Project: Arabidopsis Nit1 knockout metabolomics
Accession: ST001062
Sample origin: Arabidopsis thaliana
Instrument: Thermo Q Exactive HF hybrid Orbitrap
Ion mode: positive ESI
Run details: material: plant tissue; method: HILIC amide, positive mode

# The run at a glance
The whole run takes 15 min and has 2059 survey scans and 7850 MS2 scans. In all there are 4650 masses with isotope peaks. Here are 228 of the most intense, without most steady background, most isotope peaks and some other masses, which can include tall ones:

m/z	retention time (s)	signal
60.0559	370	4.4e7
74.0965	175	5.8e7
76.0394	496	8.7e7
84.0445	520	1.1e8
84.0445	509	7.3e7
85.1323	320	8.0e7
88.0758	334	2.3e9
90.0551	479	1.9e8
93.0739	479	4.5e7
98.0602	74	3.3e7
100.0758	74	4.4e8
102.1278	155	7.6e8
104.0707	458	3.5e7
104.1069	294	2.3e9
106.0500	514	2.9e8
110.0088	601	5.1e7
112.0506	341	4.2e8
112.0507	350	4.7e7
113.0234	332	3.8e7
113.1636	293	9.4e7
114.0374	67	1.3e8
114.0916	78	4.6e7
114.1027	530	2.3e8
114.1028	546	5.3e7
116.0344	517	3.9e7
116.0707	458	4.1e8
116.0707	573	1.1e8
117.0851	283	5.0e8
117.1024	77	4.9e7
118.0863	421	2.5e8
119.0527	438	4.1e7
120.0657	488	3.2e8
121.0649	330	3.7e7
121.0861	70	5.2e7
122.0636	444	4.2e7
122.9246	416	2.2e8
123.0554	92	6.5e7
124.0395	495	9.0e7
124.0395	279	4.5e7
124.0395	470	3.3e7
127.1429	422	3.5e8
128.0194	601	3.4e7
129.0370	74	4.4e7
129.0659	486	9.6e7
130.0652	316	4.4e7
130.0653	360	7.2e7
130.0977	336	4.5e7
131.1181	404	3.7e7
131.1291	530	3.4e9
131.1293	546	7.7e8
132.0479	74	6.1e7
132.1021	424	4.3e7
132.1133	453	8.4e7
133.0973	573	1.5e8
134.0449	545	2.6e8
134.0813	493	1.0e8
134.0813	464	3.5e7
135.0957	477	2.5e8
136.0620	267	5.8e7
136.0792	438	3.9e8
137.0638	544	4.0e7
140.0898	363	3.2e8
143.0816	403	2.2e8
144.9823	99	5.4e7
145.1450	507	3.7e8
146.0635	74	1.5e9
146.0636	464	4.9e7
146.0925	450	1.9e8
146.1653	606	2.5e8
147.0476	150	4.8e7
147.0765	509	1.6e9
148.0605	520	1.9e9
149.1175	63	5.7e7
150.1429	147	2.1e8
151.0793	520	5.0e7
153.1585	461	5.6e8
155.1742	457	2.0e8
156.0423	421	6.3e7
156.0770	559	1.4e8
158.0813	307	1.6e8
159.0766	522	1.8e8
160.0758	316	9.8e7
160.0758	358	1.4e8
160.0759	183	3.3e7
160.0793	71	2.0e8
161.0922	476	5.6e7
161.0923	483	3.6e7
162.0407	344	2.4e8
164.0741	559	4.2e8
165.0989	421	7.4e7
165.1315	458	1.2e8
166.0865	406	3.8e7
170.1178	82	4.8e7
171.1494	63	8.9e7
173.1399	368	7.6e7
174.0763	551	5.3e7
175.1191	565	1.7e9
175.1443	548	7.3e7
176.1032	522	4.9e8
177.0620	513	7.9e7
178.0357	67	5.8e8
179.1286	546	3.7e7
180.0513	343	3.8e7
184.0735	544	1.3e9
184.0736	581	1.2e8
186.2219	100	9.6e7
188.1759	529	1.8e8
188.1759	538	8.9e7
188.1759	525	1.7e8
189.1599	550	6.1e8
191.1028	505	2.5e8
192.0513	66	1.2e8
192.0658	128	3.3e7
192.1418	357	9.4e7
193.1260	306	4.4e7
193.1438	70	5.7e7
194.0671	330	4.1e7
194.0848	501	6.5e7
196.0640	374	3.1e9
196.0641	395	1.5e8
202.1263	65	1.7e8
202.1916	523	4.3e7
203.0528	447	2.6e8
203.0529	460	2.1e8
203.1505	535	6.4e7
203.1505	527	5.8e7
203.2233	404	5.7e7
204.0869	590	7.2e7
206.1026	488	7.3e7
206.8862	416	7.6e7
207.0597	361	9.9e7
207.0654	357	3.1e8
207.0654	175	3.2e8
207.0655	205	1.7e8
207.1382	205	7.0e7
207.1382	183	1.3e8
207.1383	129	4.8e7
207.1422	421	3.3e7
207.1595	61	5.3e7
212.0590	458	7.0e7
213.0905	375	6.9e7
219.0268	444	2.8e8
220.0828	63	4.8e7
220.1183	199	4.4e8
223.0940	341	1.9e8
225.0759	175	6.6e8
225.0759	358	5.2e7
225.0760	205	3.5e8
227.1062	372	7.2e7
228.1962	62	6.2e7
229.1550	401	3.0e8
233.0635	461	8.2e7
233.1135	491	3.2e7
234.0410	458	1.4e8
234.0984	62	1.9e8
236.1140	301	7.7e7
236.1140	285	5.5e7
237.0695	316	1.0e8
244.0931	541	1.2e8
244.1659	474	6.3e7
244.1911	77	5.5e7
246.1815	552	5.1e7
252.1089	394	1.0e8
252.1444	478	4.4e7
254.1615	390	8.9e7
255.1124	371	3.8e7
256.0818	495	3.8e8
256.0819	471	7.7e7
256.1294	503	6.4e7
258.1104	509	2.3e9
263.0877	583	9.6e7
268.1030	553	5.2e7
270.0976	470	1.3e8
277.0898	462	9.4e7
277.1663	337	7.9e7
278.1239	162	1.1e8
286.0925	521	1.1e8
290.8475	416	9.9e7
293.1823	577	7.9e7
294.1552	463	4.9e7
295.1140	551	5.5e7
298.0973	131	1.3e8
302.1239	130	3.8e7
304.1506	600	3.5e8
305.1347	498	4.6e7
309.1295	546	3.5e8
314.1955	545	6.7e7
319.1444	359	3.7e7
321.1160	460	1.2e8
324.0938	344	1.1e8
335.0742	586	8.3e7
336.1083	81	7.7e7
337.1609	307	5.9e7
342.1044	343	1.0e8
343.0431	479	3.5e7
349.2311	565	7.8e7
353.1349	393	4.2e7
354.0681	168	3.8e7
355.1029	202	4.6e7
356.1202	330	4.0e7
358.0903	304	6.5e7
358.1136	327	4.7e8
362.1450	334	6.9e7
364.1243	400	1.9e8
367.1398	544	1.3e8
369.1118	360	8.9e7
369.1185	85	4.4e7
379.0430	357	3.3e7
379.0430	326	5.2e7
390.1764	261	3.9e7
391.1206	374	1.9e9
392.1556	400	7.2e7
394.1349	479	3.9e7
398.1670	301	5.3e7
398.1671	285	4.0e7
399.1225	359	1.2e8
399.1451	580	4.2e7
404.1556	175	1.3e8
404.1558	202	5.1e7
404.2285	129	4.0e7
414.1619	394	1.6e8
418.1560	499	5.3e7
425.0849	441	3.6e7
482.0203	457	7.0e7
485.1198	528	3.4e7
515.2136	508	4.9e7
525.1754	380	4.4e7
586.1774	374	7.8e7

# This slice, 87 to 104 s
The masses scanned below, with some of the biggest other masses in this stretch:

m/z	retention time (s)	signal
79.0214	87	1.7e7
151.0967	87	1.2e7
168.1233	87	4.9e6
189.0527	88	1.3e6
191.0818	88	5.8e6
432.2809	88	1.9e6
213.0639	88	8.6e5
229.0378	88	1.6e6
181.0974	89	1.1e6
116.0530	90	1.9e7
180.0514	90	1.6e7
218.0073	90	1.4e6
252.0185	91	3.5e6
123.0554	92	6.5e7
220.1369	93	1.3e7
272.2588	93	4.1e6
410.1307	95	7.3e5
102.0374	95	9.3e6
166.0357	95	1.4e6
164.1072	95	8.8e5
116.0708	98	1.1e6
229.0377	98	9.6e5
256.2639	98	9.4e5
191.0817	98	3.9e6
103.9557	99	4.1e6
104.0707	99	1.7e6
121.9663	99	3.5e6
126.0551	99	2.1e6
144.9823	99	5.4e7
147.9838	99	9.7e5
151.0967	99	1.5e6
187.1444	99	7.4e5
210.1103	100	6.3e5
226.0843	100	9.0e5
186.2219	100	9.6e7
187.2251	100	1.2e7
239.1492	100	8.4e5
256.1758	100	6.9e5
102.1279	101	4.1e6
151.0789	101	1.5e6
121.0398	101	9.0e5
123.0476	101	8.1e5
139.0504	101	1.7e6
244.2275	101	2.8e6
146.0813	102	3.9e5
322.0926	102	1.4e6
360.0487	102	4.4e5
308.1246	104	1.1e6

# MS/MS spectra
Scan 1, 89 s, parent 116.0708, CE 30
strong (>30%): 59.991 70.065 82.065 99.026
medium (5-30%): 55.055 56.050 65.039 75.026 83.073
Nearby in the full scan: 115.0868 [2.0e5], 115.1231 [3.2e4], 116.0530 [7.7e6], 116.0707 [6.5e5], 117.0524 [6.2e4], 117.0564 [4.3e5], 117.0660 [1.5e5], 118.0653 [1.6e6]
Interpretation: Composition C5H10NO2+; not identified further. The spectrum may be mixed.

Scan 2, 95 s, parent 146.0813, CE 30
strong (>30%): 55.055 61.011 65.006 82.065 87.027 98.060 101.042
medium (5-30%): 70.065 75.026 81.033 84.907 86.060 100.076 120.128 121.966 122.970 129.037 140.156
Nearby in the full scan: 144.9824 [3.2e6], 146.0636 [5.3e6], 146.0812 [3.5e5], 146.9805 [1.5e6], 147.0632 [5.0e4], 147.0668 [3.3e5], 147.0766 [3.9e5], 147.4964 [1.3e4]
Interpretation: [M+H]+ of C6H11NO3; a weak lead is N-Isobutyrylglycine, CC(C)C(=O)NCC(=O)O or something close to it. The spectrum may be mixed.

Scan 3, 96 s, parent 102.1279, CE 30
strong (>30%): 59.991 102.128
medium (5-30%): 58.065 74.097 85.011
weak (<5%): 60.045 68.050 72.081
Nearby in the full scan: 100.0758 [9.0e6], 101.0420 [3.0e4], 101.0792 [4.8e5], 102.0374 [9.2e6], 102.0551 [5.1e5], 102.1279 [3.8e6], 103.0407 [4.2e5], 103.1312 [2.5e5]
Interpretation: Composition C6H16N+; not identified further. The spectrum may be mixed.

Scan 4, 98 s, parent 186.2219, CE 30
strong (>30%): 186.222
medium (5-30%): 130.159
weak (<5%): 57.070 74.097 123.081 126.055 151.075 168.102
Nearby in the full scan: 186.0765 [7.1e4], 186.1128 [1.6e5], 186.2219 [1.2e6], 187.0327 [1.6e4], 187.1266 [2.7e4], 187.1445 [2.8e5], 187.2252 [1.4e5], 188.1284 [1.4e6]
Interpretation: Composition C12H28N+; not identified further. (p = 0.99).
Peak formulas, by exact mass:
57.070 C4H9+
74.097 C4H12N+
130.159 C8H20N+
186.222 C12H28N+ (precursor)

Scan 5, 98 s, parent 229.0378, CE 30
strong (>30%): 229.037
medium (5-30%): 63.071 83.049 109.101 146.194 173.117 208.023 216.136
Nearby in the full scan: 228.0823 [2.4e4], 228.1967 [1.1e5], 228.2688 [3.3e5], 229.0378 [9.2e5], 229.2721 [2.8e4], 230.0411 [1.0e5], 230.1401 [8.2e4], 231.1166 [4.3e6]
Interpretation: Composition C10H10KN2O2+; not identified further. Another ion of the same compound would help confirm this.

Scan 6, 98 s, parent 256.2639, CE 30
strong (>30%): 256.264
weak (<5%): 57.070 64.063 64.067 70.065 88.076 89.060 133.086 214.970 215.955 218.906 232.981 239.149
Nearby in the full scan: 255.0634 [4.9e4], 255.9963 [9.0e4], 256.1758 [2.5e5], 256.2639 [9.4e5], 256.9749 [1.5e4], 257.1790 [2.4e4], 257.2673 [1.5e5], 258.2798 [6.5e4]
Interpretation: Ion formula probably C16H34NO+. A better scan would help confirm this.

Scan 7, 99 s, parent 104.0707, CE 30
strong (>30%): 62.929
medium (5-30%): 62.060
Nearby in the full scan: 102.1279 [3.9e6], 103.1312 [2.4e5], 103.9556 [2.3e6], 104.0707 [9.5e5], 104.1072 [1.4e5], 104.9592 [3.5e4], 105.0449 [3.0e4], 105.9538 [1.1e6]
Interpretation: Composition C4H10NO2+; not identified further. Another ion of the same compound would help confirm this. Much of the strong signal is not assigned to this ion. The spectrum may be mixed.

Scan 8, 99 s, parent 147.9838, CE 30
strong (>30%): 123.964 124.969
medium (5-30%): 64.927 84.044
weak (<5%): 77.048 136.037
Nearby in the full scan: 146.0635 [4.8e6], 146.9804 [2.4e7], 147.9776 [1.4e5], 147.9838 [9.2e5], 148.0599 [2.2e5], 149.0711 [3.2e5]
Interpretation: Reads as inorganic or metal-containing ion. (p = 0.80)

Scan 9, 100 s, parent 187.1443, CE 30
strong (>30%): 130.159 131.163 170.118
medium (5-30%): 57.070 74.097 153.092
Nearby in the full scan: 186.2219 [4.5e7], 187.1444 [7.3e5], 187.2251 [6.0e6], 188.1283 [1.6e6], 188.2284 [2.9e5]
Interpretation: Ion formula probably C9H19N2O2+. The spectrum may be mixed.

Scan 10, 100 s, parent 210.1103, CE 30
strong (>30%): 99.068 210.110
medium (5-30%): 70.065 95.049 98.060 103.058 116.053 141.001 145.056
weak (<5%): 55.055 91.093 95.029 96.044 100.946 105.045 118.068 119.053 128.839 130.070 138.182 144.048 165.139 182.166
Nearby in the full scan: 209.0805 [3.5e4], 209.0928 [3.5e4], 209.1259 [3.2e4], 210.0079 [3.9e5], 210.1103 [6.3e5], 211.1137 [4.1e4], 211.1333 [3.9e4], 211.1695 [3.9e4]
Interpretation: Composition C9H17NNaO3+; not identified further. Another ion of the same compound would help confirm this. (p = 0.90).
Peak formulas, by exact mass:
55.055 C4H7+
70.065 C4H8N+
95.049 C6H7O+
98.060 C5H8NO+
210.110 C9H17NNaO3+ (precursor)

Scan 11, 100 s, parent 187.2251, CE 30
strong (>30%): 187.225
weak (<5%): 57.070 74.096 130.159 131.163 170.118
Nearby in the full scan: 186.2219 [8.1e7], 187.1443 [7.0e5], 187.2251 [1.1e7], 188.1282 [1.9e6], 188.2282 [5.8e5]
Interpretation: Composition C12H28N+; not identified further. The selected precursor is its M+1 isotope peak.

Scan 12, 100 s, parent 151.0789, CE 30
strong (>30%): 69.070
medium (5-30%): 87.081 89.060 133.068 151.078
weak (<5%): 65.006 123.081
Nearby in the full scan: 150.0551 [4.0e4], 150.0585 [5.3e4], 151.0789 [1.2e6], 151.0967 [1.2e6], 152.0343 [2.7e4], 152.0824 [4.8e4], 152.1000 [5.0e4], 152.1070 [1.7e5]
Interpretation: Likely formula C6H14O2S ([M+H]+, ion C6H15O2S+). (p = 0.99).
Peak formulas, by exact mass:
69.070 C5H9+
87.081 C5H11O+
89.060 C4H9O2+
133.068 C6H13OS+
151.078 C6H15O2S+ (precursor)
Ranked candidates for C6H14O2S [M+H]+:
5-methylsulfinylpentan-1-ol, CS(=O)CCCCCO: 0.19
2-methyl-4-methylsulfinylbutan-2-ol, CS(=O)CCC(C)(C)O: 0.07
CC(O)CCC[S+](C)[O-] (in silico): 0.03
CCCC(O)C[S+](C)[O-] (in silico): 0.03
not listed: 0.68

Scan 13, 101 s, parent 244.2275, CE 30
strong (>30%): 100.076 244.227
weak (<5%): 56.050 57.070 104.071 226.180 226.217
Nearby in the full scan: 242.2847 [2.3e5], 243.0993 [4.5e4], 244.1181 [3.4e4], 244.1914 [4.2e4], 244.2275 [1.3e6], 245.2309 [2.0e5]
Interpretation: Likely formula C14H29NO2 ([M+H]+, ion C14H30NO2+). (p = 0.95).
Peak formulas, by exact mass:
100.076 C5H10NO+
104.071 C4H10NO2+
226.217 C14H28NO+
244.227 C14H30NO2+ (precursor)

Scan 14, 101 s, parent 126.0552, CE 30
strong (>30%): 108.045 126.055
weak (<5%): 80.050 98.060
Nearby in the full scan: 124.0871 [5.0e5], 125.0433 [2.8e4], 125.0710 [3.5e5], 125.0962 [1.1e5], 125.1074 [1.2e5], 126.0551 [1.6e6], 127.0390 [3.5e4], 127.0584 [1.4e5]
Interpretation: Likely formula C6H7NO2 ([M+H]+, ion C6H8NO2+). (p = 0.94).
Peak formulas, by exact mass:
108.045 C6H6NO+
126.055 C6H8NO2+ (precursor)
Ranked candidates for C6H7NO2 [M+H]+:
4-Aminocatechol, Nc1ccc(O)c(O)c1: 0.18
3-aminobenzene-1,2-diol, Nc1cccc(O)c1O: 0.03
not listed: 0.79

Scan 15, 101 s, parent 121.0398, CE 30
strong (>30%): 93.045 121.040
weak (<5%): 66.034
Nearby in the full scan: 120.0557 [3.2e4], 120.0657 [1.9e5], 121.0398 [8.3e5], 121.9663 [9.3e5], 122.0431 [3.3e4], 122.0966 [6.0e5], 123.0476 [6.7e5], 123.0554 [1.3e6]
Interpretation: Likely formula C6H4N2O ([M+H]+, ion C6H5N2O+). (p = 0.85).
Peak formulas, by exact mass:
66.034 C4H4N+
93.045 C5H5N2+
121.040 C6H5N2O+ (precursor)

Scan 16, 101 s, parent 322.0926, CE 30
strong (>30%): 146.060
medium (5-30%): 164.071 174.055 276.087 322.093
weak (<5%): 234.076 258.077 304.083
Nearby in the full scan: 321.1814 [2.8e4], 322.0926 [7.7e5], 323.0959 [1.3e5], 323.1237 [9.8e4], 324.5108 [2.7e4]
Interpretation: Composition C15H16NO7+; not identified further. (p = 1.00).
Peak formulas, by exact mass:
146.060 C9H8NO+
164.071 C9H10NO2+
174.055 C10H8NO2+
276.087 C14H14NO5+
322.093 C15H16NO7+ (precursor)
Ranked candidates:
O=C1OC2C(O)COC2(O)C1(O)Cc1c[nH]c2cccc(O)c12 as [M+H]+ (in silico): 0.08
O=C(OC1=C(CO)N=C2C=CC=CC21)C1OC(O)(CO)C(O)C1O as [M+H-H2O]+: 0.03
not listed: 0.89

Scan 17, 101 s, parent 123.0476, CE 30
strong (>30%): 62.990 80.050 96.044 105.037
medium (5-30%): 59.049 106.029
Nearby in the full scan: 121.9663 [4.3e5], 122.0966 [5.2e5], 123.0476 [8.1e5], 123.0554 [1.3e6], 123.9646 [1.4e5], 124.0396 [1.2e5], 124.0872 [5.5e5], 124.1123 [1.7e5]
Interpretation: Neutral losses: H2O to 105.037. Fragments with one fitting formula: 59.049 C3H7O+. The spectrum may be mixed.

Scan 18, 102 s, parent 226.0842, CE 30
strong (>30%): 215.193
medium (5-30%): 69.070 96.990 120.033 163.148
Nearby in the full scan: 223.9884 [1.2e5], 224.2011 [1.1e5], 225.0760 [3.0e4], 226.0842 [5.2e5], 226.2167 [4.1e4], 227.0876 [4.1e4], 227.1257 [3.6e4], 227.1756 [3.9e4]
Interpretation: Composition C9H17KNO3+; not identified further. Another ion of the same compound would help confirm this.

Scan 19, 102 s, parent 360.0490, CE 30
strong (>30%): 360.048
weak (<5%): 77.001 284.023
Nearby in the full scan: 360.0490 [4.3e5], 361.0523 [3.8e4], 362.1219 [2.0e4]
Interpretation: Ion formula probably C15H15KNO7+. Another ion of the same compound would help confirm this.

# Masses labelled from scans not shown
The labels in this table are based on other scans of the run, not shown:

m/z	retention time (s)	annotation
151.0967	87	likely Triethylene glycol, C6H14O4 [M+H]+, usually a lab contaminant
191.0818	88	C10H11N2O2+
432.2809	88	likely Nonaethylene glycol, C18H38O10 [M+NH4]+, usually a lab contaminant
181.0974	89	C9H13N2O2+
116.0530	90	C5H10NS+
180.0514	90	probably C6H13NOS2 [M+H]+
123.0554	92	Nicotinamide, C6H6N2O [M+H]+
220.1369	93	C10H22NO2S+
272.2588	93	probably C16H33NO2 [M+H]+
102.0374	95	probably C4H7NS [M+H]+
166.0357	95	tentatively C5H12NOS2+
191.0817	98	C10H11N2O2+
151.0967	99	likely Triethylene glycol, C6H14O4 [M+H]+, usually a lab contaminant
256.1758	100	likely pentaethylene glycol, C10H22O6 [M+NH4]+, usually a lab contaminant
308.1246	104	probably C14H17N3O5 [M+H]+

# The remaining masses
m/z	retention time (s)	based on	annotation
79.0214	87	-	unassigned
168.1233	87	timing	probably [M+NH4]+ of the molecule that gives 151.0967 (likely Triethylene glycol), usually a lab contaminant
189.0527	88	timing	probably [M+K]+ of the molecule that gives 151.0967 (likely Triethylene glycol), usually a lab contaminant
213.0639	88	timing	probably [M+Na]+ of the molecule that gives 191.0818 (C10H10N2O2)
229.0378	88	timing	probably [M+K]+ of the molecule that gives 191.0818 (C10H10N2O2)
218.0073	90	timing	probably [M+K]+ of the molecule that gives 180.0514 (C6H13NOS2)
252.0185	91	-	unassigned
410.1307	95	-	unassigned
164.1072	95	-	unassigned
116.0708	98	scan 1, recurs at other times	probably C5H10NO2+ (the spectrum may be mixed) (perhaps background, or a peak's tail)
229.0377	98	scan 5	probably C10H10KN2O2+
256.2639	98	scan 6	tentatively C16H34NO+
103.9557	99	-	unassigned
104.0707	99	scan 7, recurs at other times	probably C4H10NO2+ (the spectrum may be mixed) (perhaps background, or a peak's tail)
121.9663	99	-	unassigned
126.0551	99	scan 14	probably C6H7NO2 [M+H]+
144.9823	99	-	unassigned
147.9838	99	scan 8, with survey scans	probably an isotope peak of 144.9823
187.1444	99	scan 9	tentatively C9H19N2O2+ (the spectrum may be mixed)
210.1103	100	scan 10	probably C9H17NNaO3+
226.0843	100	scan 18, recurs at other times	probably C9H17KNO3+ (perhaps background, or a peak's tail)
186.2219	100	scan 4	C12H28N+
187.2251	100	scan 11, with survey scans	probably an isotope peak of 186.2219
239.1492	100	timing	probably [M+H]+ of the molecule that gives 256.1758 (likely pentaethylene glycol), usually a lab contaminant
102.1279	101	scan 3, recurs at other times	probably C6H16N+ (the spectrum may be mixed) (perhaps background, or a peak's tail)
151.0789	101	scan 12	probably C6H14O2S [M+H]+
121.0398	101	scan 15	probably C6H4N2O [M+H]+
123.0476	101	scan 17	unassigned
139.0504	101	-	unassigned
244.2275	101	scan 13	probably C14H29NO2 [M+H]+
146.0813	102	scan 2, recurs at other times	tentatively N-Isobutyrylglycine or an isomer, C6H11NO3 [M+H]+ (the spectrum may be mixed) (perhaps background, or a peak's tail)
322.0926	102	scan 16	C15H16NO7+
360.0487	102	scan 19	tentatively C15H15KNO7+

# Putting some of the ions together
- At 87 s, 3 masses probably come from one molecule, likely Triethylene glycol (C6H14O4), usually a lab contaminant: 151.0967 [M+H]+, 168.1233 [M+NH4]+ and 189.0527 [M+K]+.
- At 88 s, 3 masses probably come from one molecule, C10H10N2O2: 191.0818 [M+H]+, 213.0639 [M+Na]+ and 229.0378 [M+K]+.
- At 90 s, 2 masses probably come from one molecule, C6H13NOS2: 180.0514 [M+H]+ and 218.0073 [M+K]+.
- At 100 s, 2 masses probably come from one molecule, likely pentaethylene glycol (C10H22O6), usually a lab contaminant: 256.1758 [M+NH4]+ and 239.1492 [M+H]+.